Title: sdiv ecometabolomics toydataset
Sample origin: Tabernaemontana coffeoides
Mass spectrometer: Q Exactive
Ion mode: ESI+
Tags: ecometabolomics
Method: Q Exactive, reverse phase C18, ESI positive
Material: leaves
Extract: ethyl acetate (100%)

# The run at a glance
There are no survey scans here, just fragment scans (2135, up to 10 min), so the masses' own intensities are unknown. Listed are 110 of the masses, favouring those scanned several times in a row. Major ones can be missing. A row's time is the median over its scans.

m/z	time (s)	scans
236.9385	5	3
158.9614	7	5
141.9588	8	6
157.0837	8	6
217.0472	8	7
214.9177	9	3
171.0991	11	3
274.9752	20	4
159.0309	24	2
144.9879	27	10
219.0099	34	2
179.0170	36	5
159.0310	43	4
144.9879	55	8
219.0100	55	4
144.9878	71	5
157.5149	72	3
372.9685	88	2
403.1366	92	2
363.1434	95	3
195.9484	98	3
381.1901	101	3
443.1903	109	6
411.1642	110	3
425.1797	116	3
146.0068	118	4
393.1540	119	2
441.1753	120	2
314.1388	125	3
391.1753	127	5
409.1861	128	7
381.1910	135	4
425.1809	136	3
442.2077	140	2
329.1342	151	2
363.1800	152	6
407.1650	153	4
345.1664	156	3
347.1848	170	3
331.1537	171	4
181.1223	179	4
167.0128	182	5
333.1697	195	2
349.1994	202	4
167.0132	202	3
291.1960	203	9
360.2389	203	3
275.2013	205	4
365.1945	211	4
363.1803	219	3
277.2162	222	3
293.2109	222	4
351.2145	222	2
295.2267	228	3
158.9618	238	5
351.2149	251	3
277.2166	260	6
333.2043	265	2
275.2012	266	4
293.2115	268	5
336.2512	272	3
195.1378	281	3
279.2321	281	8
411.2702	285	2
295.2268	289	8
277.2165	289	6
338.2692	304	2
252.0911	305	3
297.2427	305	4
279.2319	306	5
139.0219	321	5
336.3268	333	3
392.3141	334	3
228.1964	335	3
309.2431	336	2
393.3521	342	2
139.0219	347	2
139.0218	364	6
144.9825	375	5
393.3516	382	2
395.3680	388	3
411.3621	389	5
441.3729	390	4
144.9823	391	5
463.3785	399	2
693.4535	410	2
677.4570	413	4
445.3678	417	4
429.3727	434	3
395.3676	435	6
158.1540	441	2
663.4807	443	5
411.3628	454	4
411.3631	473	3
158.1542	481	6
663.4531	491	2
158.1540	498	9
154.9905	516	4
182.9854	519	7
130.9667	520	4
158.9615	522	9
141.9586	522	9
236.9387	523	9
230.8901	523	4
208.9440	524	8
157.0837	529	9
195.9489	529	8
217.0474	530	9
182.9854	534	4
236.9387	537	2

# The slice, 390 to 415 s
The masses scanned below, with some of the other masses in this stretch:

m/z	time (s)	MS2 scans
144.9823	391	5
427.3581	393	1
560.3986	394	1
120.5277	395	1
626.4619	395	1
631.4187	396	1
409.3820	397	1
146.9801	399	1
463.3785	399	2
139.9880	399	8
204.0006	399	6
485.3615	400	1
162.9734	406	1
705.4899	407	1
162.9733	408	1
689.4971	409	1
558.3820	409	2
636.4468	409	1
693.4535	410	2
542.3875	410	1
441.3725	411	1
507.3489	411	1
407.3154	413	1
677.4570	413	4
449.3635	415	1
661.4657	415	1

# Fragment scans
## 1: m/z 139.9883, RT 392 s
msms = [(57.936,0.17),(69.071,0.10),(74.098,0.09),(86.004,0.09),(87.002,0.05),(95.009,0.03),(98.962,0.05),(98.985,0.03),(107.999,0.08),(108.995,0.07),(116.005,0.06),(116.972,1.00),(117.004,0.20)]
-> Likely inorganic or metal-containing ion. This scan alone may not settle the call. Confidence 0.75.

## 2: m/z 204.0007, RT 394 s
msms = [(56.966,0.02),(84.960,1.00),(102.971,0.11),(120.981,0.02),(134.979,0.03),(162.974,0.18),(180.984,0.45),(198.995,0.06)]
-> Likely inorganic or metal-containing ion. Confidence 0.80.

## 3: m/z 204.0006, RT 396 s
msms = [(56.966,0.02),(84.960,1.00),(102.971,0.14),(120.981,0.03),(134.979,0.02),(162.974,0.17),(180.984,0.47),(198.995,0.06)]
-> Likely inorganic or metal-containing ion. Confidence 0.80.

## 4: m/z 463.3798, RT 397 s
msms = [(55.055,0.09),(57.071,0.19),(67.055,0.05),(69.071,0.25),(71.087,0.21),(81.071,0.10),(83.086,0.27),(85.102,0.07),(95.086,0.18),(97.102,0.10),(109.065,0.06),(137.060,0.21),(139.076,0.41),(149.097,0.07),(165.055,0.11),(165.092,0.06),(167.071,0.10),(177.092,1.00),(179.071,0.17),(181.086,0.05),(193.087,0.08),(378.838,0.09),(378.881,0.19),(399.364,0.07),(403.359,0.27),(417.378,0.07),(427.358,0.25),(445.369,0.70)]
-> Composition C29H51O4+; not identified further. Confidence 0.99.
Peak formulas, by exact mass: 55.055 = C4H7+ | 57.071 = C4H9+ | 67.055 = C5H7+ | 69.071 = C5H9+ | 71.087 = C5H11+ | 81.071 = C6H9+ | 83.086 = C6H11+ | 85.102 = C6H13+ | 95.086 = C7H11+ | 97.102 = C7H13+ | 109.065 = C7H9O+ | 137.060 = C8H9O2+ | 139.076 = C8H11O2+ | 149.097 = C10H13O+ | 165.055 = C9H9O3+ | 165.092 = C10H13O2+ | 167.071 = C9H11O3+ | 177.092 = C11H13O2+ | 179.071 = C10H11O3+ | 181.086 = C10H13O3+ | 193.087 = C11H13O3+ | 399.364 = C28H47O+ | 403.359 = C27H47O2+ | 417.378 = C28H49O2+ | 427.358 = C29H47O2+ | 445.369 = C29H49O3+

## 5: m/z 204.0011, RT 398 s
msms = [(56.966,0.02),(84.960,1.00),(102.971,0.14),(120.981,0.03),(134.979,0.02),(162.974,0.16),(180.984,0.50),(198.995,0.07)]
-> Likely inorganic or metal-containing ion. Confidence 0.80.

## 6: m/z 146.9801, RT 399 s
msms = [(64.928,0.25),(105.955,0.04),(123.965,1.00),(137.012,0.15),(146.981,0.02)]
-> Reads as magnesium adduct ion (MgC2H4N2O2Cl+). Confidence 0.69.

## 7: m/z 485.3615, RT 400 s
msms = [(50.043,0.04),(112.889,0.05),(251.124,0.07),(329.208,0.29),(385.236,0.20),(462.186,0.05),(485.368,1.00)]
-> Composition C31H49O4+; not identified further. This scan alone may not settle the call.

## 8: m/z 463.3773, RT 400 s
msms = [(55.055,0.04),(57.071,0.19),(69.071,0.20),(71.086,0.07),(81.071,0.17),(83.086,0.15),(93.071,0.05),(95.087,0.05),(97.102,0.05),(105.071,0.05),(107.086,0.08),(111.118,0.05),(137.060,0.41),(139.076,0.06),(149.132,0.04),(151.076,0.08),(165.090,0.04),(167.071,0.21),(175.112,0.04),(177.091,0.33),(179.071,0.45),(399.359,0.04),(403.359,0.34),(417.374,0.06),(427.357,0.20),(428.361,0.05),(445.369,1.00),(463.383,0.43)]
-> Ion C29H51O4+, likely [M+H]+ of C29H50O4; structure open. Confidence 0.84.
Peak formulas, by exact mass: 55.055 = C4H7+ | 57.071 = C4H9+ | 69.071 = C5H9+ | 71.086 = C5H11+ | 81.071 = C6H9+ | 83.086 = C6H11+ | 93.071 = C7H9+ | 95.087 = C7H11+ | 97.102 = C7H13+ | 105.071 = C8H9+ | 107.086 = C8H11+ | 111.118 = C8H15+ | 137.060 = C8H9O2+ | 139.076 = C8H11O2+ | 151.076 = C9H11O2+ | 165.090 = C10H13O2+ | 167.071 = C9H11O3+ | 177.091 = C11H13O2+ | 179.071 = C10H11O3+ | 403.359 = C27H47O2+ | 417.374 = C28H49O2+ | 427.357 = C29H47O2+ | 445.369 = C29H49O3+ | 463.383 = C29H51O4+ (precursor)
Chance of each structure for C29H50O4 [M+H]+: CC1=C(C)C(=O)C2(CCC(C)(O)CCCC(C)CCCC(C)CCCC(C)C)OC2(C)C1=O: 12% | Alpha-Tocospiro A, CC(=O)C1(O)C(C)=C(C)C(=O)C12CCC(C)(CCCC(C)CCCC(C)CCCC(C)C)O2: 8% | CC1=C(CCC(C)(O)CCCC(C)CCCC(C)CCCC(C)C)C(=O)C2(C)OC2(C)C1=O: 8% | CC(=O)C12OC(C)(CCCC(C)CCCC(C)CCCC(C)C)CCC1(O)C(=O)C(C)=C2C: 6% | CC1=C(C)C(=O)C2(CCC(C)(CCCC(C)CCCC(C)CCCC(C)C)O2)C(C)(O)C1=O: 4% | not listed: 62%

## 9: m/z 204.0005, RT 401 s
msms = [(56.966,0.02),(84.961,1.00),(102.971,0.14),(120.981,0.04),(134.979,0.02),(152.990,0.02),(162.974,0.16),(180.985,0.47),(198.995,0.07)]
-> Likely inorganic or metal-containing ion. Confidence 0.80.

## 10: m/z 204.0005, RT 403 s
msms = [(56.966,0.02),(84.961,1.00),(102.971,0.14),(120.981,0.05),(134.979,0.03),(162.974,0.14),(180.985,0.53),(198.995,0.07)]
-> Likely inorganic or metal-containing ion. Confidence 0.80.

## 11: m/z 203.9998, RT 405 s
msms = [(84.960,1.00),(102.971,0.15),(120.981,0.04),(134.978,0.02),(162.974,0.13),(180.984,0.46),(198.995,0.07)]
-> Likely inorganic or metal-containing ion. Confidence 0.80.

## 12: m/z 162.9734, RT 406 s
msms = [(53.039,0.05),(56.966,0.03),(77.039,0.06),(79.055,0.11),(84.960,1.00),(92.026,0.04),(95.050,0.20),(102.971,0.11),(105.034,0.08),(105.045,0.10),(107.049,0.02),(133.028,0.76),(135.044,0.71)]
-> Reads as calcium adduct ion (CaC3H7O3S+). Confidence 0.60.

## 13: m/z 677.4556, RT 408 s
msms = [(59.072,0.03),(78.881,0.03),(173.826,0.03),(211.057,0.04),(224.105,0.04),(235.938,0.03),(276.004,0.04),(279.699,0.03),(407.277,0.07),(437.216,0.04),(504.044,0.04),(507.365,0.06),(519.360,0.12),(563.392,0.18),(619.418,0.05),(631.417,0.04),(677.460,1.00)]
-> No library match. Formula candidates: C46H61O4+, score 0.17. Losses from the precursor: C2H6O to 631.417.

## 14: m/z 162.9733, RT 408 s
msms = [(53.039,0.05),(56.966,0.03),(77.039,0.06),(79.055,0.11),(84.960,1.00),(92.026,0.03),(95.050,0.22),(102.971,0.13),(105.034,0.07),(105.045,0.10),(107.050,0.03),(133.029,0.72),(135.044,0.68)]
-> Reads as calcium adduct ion (CaC3H7O3S+). Confidence 0.60.

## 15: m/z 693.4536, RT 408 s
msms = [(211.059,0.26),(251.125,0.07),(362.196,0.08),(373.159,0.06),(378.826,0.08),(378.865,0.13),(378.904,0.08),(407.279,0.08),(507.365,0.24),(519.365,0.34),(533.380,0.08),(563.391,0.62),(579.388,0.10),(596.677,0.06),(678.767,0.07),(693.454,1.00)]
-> Tentative composition C37H66NaO10+.
Peak formulas, by exact mass: 211.059 = C8H12NaO5+ | 251.125 = C12H20NaO4+ | 507.365 = C28H52NaO6+ | 533.380 = C30H54NaO6+ | 563.391 = C31H56NaO7+ | 693.454 = C37H66NaO10+ (precursor)

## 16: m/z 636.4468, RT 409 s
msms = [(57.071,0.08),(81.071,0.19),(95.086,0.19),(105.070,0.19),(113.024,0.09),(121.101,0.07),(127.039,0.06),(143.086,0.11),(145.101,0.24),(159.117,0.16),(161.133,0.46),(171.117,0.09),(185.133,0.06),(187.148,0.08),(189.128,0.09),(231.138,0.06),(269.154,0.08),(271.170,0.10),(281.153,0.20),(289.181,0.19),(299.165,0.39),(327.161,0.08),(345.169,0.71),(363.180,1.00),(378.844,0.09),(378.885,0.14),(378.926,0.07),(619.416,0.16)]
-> Tentative composition C36H62NO8+. Confidence 0.78.
Peak formulas, by exact mass: 57.071 = C4H9+ | 81.071 = C6H9+ | 95.086 = C7H11+ | 105.070 = C8H9+ | 113.024 = C5H5O3+ | 121.101 = C9H13+ | 127.039 = C6H7O3+ | 143.086 = C11H11+ | 145.101 = C11H13+ | 159.117 = C12H15+ | 161.133 = C12H17+ | 171.117 = C13H15+ | 185.133 = C14H17+ | 187.148 = C14H19+ | 189.128 = C13H17O+ | 231.138 = C15H19O2+ | 269.154 = C18H21O2+ | 271.170 = C18H23O2+ | 281.153 = C19H21O2+ | 289.181 = C18H25O3+ | 299.165 = C19H23O3+ | 327.161 = C20H23O4+ | 345.169 = C20H25O5+ | 363.180 = C20H27O6+

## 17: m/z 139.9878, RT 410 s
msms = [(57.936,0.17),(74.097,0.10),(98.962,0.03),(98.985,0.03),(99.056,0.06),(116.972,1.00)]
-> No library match. No formula scored well.

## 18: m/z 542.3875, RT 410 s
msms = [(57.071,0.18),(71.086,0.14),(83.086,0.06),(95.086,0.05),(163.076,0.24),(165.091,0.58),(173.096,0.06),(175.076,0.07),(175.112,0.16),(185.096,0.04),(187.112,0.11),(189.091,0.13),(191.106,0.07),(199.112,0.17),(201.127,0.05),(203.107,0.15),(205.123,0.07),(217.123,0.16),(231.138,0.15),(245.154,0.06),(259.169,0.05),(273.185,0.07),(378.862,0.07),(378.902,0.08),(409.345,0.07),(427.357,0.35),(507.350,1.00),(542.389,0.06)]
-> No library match. Formula candidates: C30H56NO5S+, score 0.29; C33H52NO5+, score 0.09. Losses from the precursor: H2O + NH3 to 507.350. Fragments with one fitting formula: 95.086 C7H11+, 83.086 C6H11+, 71.086 C5H11+, 57.071 C4H9+.

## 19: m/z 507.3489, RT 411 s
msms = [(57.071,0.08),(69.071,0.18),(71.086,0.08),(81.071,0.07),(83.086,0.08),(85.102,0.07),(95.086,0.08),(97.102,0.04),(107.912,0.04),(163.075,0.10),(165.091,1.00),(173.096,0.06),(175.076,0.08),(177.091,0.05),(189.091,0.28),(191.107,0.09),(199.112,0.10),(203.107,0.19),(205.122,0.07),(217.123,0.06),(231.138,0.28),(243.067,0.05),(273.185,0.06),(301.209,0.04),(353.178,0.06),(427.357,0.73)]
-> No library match. Formula candidates: C33H47O4+, score 0.34. Fragments with one fitting formula: 95.086 C7H11+, 85.102 C6H13+, 83.086 C6H11+, 81.071 C6H9+, 71.086 C5H11+, 69.071 C5H9+, 57.071 C4H9+.

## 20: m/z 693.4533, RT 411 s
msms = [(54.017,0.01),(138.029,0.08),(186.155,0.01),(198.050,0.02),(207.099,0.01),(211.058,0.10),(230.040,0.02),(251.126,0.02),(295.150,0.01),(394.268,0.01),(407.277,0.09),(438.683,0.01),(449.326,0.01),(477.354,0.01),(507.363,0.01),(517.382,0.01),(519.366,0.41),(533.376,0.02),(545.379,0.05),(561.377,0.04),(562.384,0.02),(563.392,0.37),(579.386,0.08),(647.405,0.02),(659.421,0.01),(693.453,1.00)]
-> Tentative composition C37H66NaO10+. This ion alone may not settle the call. Confidence 0.53.
Peak formulas, by exact mass: 211.058 = C8H12NaO5+ | 251.126 = C12H20NaO4+ | 407.277 = C22H40NaO5+ | 545.379 = C31H54NaO6+ | 561.377 = C31H54NaO7+ | 579.386 = C31H56NaO8+ | 693.453 = C37H66NaO10+ (precursor)

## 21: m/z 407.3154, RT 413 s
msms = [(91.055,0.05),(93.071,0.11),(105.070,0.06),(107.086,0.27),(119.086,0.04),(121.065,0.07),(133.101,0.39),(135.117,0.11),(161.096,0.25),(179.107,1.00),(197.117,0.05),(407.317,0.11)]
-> Ion C25H43O4+, likely [M+H]+ of C25H42O4; structure open. Confidence 0.91.
Peak formulas, by exact mass: 91.055 = C7H7+ | 93.071 = C7H9+ | 105.070 = C8H9+ | 107.086 = C8H11+ | 121.065 = C8H9O+ | 133.101 = C10H13+ | 135.117 = C10H15+ | 161.096 = C11H13O+ | 179.107 = C11H15O2+ | 197.117 = C11H17O3+ | 407.317 = C25H43O4+ (precursor)
Chance of each structure for C25H42O4 [M+H]+: CCCCCCCCCCCCCC(=O)OC1CC(C)(C)C2=CC(=O)OC2(C)C1 (in silico): 21% | not listed: 79%

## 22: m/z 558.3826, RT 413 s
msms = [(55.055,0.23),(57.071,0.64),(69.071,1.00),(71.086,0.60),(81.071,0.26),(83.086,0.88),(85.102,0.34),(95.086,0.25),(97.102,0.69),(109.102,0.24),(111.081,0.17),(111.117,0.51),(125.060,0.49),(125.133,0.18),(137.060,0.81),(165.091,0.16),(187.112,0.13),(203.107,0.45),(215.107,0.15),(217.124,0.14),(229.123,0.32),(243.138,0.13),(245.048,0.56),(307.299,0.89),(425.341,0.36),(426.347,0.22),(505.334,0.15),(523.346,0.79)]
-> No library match. Formula candidates: C33H52NO6+, score 0.18. Losses from the precursor: H2O + NH3 to 523.346. Fragments with one fitting formula: 125.133 C9H17+, 111.117 C8H15+, 109.102 C8H13+, 97.102 C7H13+, 95.086 C7H11+, 85.102 C6H13+, 83.086 C6H11+, 81.071 C6H9+, 71.086 C5H11+, 69.071 C5H9+, 57.071 C4H9+, 55.055 C4H7+.

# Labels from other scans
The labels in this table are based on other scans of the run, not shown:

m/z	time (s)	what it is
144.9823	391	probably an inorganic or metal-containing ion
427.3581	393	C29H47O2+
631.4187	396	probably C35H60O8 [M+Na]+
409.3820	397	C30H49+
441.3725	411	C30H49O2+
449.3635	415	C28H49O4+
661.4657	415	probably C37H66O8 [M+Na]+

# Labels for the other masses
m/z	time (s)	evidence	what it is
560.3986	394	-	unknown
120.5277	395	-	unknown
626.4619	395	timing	probably [M+NH4]+ of the molecule that gives 631.4187 (C35H60O8)
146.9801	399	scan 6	probably a magnesium adduct ion
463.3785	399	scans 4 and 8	probably C29H50O4 [M+H]+
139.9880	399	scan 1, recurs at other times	probably an inorganic or metal-containing ion (perhaps background, or a peak's tail)
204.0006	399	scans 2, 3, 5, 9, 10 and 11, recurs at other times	probably an inorganic or metal-containing ion (perhaps background, or a peak's tail)
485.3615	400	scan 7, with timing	probably C31H49O4+, though it may just be [M+Na]+ of the molecule that gives 463.3785 (C29H50O4)
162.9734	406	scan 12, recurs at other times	probably a calcium adduct ion (perhaps background, or a peak's tail)
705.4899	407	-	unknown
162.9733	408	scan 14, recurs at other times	probably a calcium adduct ion (perhaps background, or a peak's tail)
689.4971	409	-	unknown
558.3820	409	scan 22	unknown
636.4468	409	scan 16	tentatively C36H62NO8+
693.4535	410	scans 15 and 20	tentatively C37H66NaO10+
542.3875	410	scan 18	unknown
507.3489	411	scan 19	unknown
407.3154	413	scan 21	probably C25H42O4 [M+H]+
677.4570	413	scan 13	unknown

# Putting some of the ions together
- At 396 s, 2 masses probably come from one molecule, C35H60O8: 631.4187 [M+Na]+ and 626.4619 [M+NH4]+.